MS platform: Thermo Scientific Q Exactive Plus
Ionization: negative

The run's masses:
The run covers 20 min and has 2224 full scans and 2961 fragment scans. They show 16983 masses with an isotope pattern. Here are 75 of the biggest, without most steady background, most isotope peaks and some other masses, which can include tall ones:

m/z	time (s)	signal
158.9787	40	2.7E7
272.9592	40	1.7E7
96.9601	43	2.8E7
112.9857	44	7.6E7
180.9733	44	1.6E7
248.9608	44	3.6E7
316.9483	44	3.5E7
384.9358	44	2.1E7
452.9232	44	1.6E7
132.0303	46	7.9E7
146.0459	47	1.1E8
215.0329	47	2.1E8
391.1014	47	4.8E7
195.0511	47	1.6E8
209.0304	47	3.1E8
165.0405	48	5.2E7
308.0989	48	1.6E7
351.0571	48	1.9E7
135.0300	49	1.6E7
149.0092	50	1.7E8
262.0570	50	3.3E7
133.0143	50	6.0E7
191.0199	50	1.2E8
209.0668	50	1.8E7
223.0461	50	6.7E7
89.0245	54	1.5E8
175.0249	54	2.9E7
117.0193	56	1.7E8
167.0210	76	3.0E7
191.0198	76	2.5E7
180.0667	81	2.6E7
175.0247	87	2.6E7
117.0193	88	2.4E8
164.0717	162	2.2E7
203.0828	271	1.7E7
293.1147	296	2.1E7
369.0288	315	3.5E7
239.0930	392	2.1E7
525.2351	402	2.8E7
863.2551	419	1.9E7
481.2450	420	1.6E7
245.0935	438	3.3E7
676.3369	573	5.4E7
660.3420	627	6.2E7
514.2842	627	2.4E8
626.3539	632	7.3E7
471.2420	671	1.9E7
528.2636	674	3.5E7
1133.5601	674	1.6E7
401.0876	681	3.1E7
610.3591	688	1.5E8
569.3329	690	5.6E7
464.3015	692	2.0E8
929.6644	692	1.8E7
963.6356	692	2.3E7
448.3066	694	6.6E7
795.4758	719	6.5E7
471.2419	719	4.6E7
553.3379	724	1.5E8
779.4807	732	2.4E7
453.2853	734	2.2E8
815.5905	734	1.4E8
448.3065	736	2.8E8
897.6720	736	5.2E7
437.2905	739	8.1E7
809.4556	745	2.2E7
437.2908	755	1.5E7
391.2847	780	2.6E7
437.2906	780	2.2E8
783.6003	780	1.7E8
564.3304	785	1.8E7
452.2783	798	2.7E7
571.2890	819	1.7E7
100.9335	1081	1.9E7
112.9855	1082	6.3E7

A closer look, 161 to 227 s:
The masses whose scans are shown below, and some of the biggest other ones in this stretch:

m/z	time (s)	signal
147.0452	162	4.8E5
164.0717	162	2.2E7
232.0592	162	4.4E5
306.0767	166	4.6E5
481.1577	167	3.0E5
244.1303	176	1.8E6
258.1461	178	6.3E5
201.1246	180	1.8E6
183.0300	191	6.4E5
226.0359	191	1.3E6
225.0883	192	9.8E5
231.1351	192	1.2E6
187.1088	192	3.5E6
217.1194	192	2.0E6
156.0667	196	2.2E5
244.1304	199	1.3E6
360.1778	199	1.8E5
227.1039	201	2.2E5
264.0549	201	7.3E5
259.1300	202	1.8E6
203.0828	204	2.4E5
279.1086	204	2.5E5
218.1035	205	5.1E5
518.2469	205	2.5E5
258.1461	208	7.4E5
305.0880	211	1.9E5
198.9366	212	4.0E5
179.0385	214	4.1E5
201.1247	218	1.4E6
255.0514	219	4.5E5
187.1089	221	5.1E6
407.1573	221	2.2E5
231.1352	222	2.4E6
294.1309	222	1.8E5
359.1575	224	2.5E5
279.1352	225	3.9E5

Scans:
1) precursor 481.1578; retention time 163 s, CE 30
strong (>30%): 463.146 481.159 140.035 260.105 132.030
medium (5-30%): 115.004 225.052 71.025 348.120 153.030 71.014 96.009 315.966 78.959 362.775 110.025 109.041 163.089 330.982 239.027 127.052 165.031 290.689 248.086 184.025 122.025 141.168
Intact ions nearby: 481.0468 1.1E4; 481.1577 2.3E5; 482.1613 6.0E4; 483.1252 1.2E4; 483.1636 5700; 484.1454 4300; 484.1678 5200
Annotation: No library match. Formula candidates: C22H30N2O6PS-, score 0.75. If C22H30N2O6PS-: fragment formulas: 463.146 C22H28N2O5PS-, 260.105 C11H19NO4P-, 153.030 C6H5N2O3-, 140.035 C6H6NO3-, 127.052 C5H7N2O2-, 122.025 C6H4NO2-, 110.025 C5H4NO2-, 109.041 C5H5N2O-, 96.009 C4H2NO2-, 78.959 O3P-, 71.025 C2H3N2O-, 71.014 C3H3O2-. Losses from the precursor: H2O to 463.146.

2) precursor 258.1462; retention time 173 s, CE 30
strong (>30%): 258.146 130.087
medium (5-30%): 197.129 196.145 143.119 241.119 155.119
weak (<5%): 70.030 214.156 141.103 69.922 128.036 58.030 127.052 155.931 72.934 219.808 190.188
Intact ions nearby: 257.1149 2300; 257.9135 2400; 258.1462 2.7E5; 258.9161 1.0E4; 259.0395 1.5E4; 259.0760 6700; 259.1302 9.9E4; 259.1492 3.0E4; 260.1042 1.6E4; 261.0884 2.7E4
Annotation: Likely formula C11H21N3O4 ([M-H]-, ion C11H20N3O4-). Confidence 0.99. Class: Carboxylic acids and derivatives.
Peak assignments:
258.146 precursor
241.119 C11H17N2O4- loss of NH3
214.156 C10H20N3O2- loss of CO2
197.129 C10H17N2O2- loss of CH3NO2
196.145 C10H18N3O- loss of CH2O3
155.119 C8H15N2O- loss of C3H5NO3
143.119 C7H15N2O- loss of C4H5NO3
141.103 C7H13N2O- loss of C4H7NO3
130.087 C6H12NO2- loss of C5H8N2O2
128.036 C5H6NO3- loss of C6H14N2O
127.052 C5H7N2O2- loss of C6H13NO2
70.030 C3H4NO- loss of C8H16N2O3
58.030 C2H4NO-

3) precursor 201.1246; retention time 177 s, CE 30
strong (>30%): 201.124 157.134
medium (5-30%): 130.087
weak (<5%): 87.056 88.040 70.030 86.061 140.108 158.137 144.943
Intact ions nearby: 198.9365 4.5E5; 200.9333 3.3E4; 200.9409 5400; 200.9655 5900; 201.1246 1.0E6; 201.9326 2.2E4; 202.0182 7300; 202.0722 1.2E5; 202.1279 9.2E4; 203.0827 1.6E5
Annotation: Likely formula C9H18N2O3 ([M-H]-, ion C9H17N2O3-). Confidence 0.98.
Possible structures for C9H18N2O3 [M-H]- (probability):
16% Ala-Ile, CCC(C)C(NC(=O)C(C)N)C(=O)O
13% Ala-Leu, CC(C)CC(NC(=O)C(C)N)C(=O)O
71% something else
Peak assignments:
201.124 precursor
157.134 C8H17N2O- loss of CO2
140.108 C8H14NO- loss of CH3NO2
130.087 C6H12NO2- loss of C3H5NO
88.040 C3H6NO2- loss of C6H11NO
87.056 C3H7N2O- loss of C6H10O2
86.061 C4H8NO- loss of C5H9NO2
70.030 C3H4NO- loss of C6H13NO2

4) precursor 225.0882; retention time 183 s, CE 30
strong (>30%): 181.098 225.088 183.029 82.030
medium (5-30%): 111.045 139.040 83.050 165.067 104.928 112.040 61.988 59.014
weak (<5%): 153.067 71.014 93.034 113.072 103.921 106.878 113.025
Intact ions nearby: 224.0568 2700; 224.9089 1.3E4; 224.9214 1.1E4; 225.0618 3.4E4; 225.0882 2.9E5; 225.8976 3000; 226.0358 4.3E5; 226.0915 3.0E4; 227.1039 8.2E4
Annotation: Ion formula C10H13N2O4-; adduct and structure open. Confidence 1.00. Class: Carboxylic acids and derivatives.
Peak assignments:
225.088 precursor
181.098 C9H13N2O2- loss of CO2
165.067 C8H9N2O2- loss of C2H4O2
153.067 C7H9N2O2- loss of C3H4O2
139.040 C7H7O3- loss of C3H6N2O
112.040 C5H6NO2- loss of C5H7NO2
111.045 C6H7O2- loss of C4H6N2O2
83.050 C5H7O- loss of C5H6N2O3
82.030 C4H4NO- loss of C6H9NO3
59.014 C2H3O2- loss of C8H10N2O2

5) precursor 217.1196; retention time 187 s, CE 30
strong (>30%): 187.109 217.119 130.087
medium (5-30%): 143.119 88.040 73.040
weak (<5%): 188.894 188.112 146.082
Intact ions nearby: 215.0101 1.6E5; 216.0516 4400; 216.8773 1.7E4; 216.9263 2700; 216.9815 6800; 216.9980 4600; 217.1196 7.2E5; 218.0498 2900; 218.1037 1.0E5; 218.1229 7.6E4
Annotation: Likely Serylleucine, CC(C)CC(NC(=O)C(N)CO)C(=O)O or a close isomer (C9H18N2O4, [M-H]-). Confidence 0.71.
Possible structures for C9H18N2O4 [M-H]- (probability):
34% Serylleucine, CC(C)CC(NC(=O)C(N)CO)C(=O)O
12% Ser-Ile, CCC(C)C(NC(=O)C(N)CO)C(=O)O
54% something else
Peak assignments:
217.119 precursor
187.109 C8H15N2O3- loss of CH2O
143.119 C7H15N2O- loss of C2H2O3
130.087 C6H12NO2- loss of C3H5NO2
88.040 C3H6NO2- loss of C6H11NO2
73.040 C2H5N2O- loss of C7H12O3

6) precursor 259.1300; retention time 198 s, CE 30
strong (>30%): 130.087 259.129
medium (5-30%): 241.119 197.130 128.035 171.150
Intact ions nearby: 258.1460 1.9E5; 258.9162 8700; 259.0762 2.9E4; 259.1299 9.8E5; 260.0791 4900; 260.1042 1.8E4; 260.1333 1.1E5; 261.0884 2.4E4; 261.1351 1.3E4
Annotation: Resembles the [M-H]- spectrum of 2-(3-carboxypropanoylamino)-3-methylpentanoic acid (CCC(C)C(N=C(O)CCC(=O)O)C(=O)O, m/z 230.1034); the precursor differs by +CH3N. Formula C11H20N2O5, [M-H]-. The link is tentative.
Peak assignments:
259.129 precursor
241.119 C11H17N2O4- loss of H2O
197.130 C10H17N2O2- loss of CH2O3
171.150 C9H19N2O- loss of C2O4
130.087 C6H12NO2- loss of C5H7NO3
128.035 C5H6NO3- loss of C6H13NO2

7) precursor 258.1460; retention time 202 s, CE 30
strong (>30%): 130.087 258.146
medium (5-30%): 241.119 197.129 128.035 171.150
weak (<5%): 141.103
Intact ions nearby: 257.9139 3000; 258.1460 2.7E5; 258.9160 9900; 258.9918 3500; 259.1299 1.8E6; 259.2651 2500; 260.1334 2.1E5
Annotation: Likely formula C11H21N3O4 ([M-H]-, ion C11H20N3O4-). Confidence 0.97. Class: Carboxylic acids and derivatives.
Peak assignments:
258.146 precursor
241.119 C11H17N2O4- loss of NH3
197.129 C10H17N2O2- loss of CH3NO2
171.150 C9H19N2O- loss of C2HNO3
130.087 C6H12NO2- loss of C5H8N2O2
128.035 C5H6NO3- loss of C6H14N2O

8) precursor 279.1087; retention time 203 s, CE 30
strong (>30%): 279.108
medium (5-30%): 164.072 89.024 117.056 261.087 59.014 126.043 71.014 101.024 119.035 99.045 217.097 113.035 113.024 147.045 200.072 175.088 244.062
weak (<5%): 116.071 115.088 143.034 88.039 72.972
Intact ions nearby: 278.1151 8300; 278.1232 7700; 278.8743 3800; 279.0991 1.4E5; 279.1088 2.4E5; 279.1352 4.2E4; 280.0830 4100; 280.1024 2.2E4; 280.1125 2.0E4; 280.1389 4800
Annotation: Tentative composition C11H19O8-. Confidence 0.74.
Peak assignments:
279.108 precursor
147.045 C9H7O2-
143.034 C6H7O4- loss of C5H12O4
119.035 C4H7O4- loss of C7H12O4
117.056 C5H9O3- loss of C6H10O5
113.024 C5H5O3- loss of C6H14O5
101.024 C4H5O3- loss of C7H14O5
99.045 C5H7O2- loss of C6H12O6
89.024 C3H5O3- loss of C8H14O5
71.014 C3H3O2-
59.014 C2H3O2-

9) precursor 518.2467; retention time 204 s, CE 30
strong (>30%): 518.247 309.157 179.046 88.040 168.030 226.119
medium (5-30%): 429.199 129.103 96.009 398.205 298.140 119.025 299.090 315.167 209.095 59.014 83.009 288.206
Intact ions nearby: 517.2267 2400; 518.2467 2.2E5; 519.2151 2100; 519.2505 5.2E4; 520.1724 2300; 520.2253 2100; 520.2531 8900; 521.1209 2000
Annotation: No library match. Formula: undetermined. Losses from the precursor: C8H13NO5 to 315.167. Fragments with one fitting formula: 129.103 C6H13N2O-, 96.009 C4H2NO2-, 88.040 C3H6NO2-, 59.014 C2H3O2-.

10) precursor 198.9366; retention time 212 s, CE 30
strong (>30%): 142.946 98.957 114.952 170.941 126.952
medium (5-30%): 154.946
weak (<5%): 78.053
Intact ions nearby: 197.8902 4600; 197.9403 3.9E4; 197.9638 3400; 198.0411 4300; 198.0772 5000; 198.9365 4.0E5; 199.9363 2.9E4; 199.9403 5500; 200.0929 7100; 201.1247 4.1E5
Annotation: Reads as inorganic or metal-containing ion. Confidence 0.80.

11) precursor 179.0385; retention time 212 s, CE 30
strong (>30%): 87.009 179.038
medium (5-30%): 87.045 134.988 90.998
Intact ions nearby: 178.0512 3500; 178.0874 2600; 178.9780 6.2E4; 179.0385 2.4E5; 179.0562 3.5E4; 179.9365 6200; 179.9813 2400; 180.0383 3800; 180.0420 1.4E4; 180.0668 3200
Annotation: Tentative composition C6H11O4S-. Confidence 0.89.
Possible structures for C5H10O2S [M+HCOO]- (probability):
29% Ethyl 3-mercaptopropionate, CCOC(=O)CCS
4% Ethyl (methylthio)acetate, CCOC(=O)CSC
67% something else
Peak assignments:
179.038 precursor
87.045 C4H7O2- loss of C2H4O2S
87.009 C3H3O3- loss of C3H8OS

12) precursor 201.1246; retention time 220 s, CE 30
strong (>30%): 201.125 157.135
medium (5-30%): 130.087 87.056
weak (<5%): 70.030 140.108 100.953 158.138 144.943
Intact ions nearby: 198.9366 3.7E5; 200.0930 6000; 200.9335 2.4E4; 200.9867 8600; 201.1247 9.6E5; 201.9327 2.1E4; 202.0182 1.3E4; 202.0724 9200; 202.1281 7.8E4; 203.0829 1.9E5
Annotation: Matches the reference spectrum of Ala-Leu. Formula C9H18N2O3, ion [M-H]-, structure CC(C)CC(NC(=O)C(C)N)C(=O)O. Could also be Ala-Ile (CCC(C)C(NC(=O)C(C)N)C(=O)O).
Peak assignments:
201.125 precursor
157.135 C8H17N2O- loss of CO2
140.108 C8H14NO- loss of CH3NO2
130.087 C6H12NO2- loss of C3H5NO
87.056 C3H7N2O- loss of C6H10O2
70.030 C3H4NO- loss of C6H13NO2

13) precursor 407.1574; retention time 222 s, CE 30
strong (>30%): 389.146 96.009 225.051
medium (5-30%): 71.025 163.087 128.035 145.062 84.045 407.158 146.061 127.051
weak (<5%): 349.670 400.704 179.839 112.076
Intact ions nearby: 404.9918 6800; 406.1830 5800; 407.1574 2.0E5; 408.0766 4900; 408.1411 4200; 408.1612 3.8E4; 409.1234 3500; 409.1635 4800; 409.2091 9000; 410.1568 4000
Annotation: [M-H]- of C18H24N4O7; a weak lead is Phe-Asp-Gln, NC(=O)CCC(NC(=O)C(CC(=O)O)NC(=O)C(N)Cc1ccccc1)C(=O)O or something close to it. Confidence 0.52.
Possible structures for C18H24N4O7 [M-H]- (probability):
36% Phe-Asp-Gln, NC(=O)CCC(NC(=O)C(CC(=O)O)NC(=O)C(N)Cc1ccccc1)C(=O)O
64% something else
Peak assignments:
407.158 precursor
389.146 C18H21N4O6- loss of H2O
225.051 C9H9N2O5- loss of C9H14N2O2
163.087 C9H11N2O-
146.061 C9H8NO-
145.062 C5H9N2O3-
128.035 C5H6NO3-
127.051 C5H7N2O2-
96.009 C4H2NO2-
84.045 C4H6NO-
71.025 C2H3N2O-

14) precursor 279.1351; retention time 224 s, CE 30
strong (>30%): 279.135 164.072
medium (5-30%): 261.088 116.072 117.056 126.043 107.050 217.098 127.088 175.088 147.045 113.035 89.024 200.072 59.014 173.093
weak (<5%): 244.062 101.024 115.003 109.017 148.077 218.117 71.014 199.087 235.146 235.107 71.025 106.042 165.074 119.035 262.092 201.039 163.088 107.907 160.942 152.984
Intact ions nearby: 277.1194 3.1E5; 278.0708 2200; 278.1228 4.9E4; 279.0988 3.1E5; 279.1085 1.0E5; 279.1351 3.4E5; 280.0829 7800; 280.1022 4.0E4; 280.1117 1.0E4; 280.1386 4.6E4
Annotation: Tentative composition C14H19N2O4-. Confidence 0.53. The spectrum may be mixed.
Peak assignments:
279.135 precursor
235.146 C13H19N2O2- loss of CO2
217.098 C12H13N2O2- loss of C2H6O2
200.072 C12H10NO2-
199.087 C12H11N2O-
175.088 C10H11N2O- loss of C4H8O3
173.093 C7H13N2O3- loss of C7H6O
164.072 C9H10NO2- loss of C5H9NO2
163.088 C9H11N2O- loss of C5H8O3
148.077 C9H10NO- loss of C5H9NO3
147.045 C9H7O2- loss of C5H12N2O2
127.088 C6H11N2O- loss of C8H8O3
126.043 C5H6N2O2-•
119.035 C4H7O4- loss of C10H12N2
117.056 C5H9O3- loss of C9H10N2O
116.072 C5H10NO2- loss of C9H9NO2
115.003 C4H3O4- loss of C10H16N2
113.035 C4H5N2O2- loss of C10H14O2
109.017 C5H3NO2-•
107.050 C7H7O- loss of C7H12N2O3
101.024 C4H5O3- loss of C10H14N2O
89.024 C3H5O3- loss of C11H14N2O
71.025 C2H3N2O-
71.014 C3H3O2-
59.014 C2H3O2-

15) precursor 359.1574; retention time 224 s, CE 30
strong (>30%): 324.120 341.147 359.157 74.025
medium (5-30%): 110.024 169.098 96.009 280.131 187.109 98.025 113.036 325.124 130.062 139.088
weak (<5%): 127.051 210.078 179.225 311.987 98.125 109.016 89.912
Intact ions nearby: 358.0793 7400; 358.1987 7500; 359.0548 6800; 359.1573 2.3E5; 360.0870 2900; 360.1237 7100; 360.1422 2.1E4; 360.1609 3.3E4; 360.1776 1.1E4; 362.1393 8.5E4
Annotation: Tentative composition C14H23N4O7-. Confidence 0.74.
Peak assignments:
359.157 precursor
341.147 C14H21N4O6- loss of H2O
324.120 C14H18N3O6- loss of H2O + NH3
210.078 C10H12NO4- loss of C4H11N3O3
187.109 C8H15N2O3- loss of C6H8N2O4
169.098 C8H13N2O2- loss of C6H10N2O5
139.088 C7H11N2O-
130.062 C4H8N3O2-
127.051 C5H7N2O2-
113.036 C4H5N2O2-
110.024 C5H4NO2-
98.025 C4H4NO2-
96.009 C4H2NO2-
74.025 C2H4NO2-

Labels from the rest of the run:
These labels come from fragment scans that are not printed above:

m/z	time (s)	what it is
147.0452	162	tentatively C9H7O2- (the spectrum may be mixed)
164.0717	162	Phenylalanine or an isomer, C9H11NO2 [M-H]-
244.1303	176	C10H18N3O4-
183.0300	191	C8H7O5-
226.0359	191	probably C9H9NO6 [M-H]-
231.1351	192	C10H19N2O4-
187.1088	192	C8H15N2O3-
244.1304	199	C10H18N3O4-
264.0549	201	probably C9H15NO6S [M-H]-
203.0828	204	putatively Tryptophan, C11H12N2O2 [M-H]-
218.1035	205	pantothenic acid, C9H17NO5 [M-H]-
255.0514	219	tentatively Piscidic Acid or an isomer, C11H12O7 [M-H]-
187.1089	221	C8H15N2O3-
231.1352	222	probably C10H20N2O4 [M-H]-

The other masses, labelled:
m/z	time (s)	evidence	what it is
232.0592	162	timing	probably [M-H+HCOONa]- of the molecule that gives 164.0717 (Phenylalanine or an isomer)
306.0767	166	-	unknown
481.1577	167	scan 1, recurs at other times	unknown (perhaps background, or a peak's tail)
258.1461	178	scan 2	probably C11H21N3O4 [M-H]-
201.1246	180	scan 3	probably C9H18N2O3 [M-H]-
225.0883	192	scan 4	C10H13N2O4-
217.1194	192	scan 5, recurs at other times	likely Serylleucine or an isomer, C9H18N2O4 [M-H]- (perhaps background, or a peak's tail)
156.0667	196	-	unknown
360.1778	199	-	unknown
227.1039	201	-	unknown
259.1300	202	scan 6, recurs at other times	probably C11H20N2O5 [M-H]- (perhaps background, or a peak's tail)
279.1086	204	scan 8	tentatively C11H19O8-
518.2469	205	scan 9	unknown
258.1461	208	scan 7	probably C11H21N3O4 [M-H]-
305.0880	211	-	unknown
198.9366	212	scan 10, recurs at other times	probably an inorganic or metal-containing ion (perhaps background, or a peak's tail)
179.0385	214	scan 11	tentatively C6H11O4S-
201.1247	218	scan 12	putatively Ala-Leu or an isomer, C9H18N2O3 [M-H]-
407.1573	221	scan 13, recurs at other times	tentatively Phe-Asp-Gln or an isomer, C18H24N4O7 [M-H]- (perhaps background, or a peak's tail)
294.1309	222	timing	probably [M+NO3]- of the molecule that gives 231.1352 (C10H20N2O4)
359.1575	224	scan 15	tentatively C14H23N4O7-
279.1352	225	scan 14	tentatively C14H19N2O4- (the spectrum may be mixed)

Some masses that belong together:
- At 162 s, 2 masses probably come from one molecule, Phenylalanine or an isomer (C9H11NO2): 164.0717 [M-H]- and 232.0592 [M-H+HCOONa]-.
- At 222 s, 2 masses probably come from one molecule, C10H20N2O4: 231.1352 [M-H]- and 294.1309 [M+NO3]-.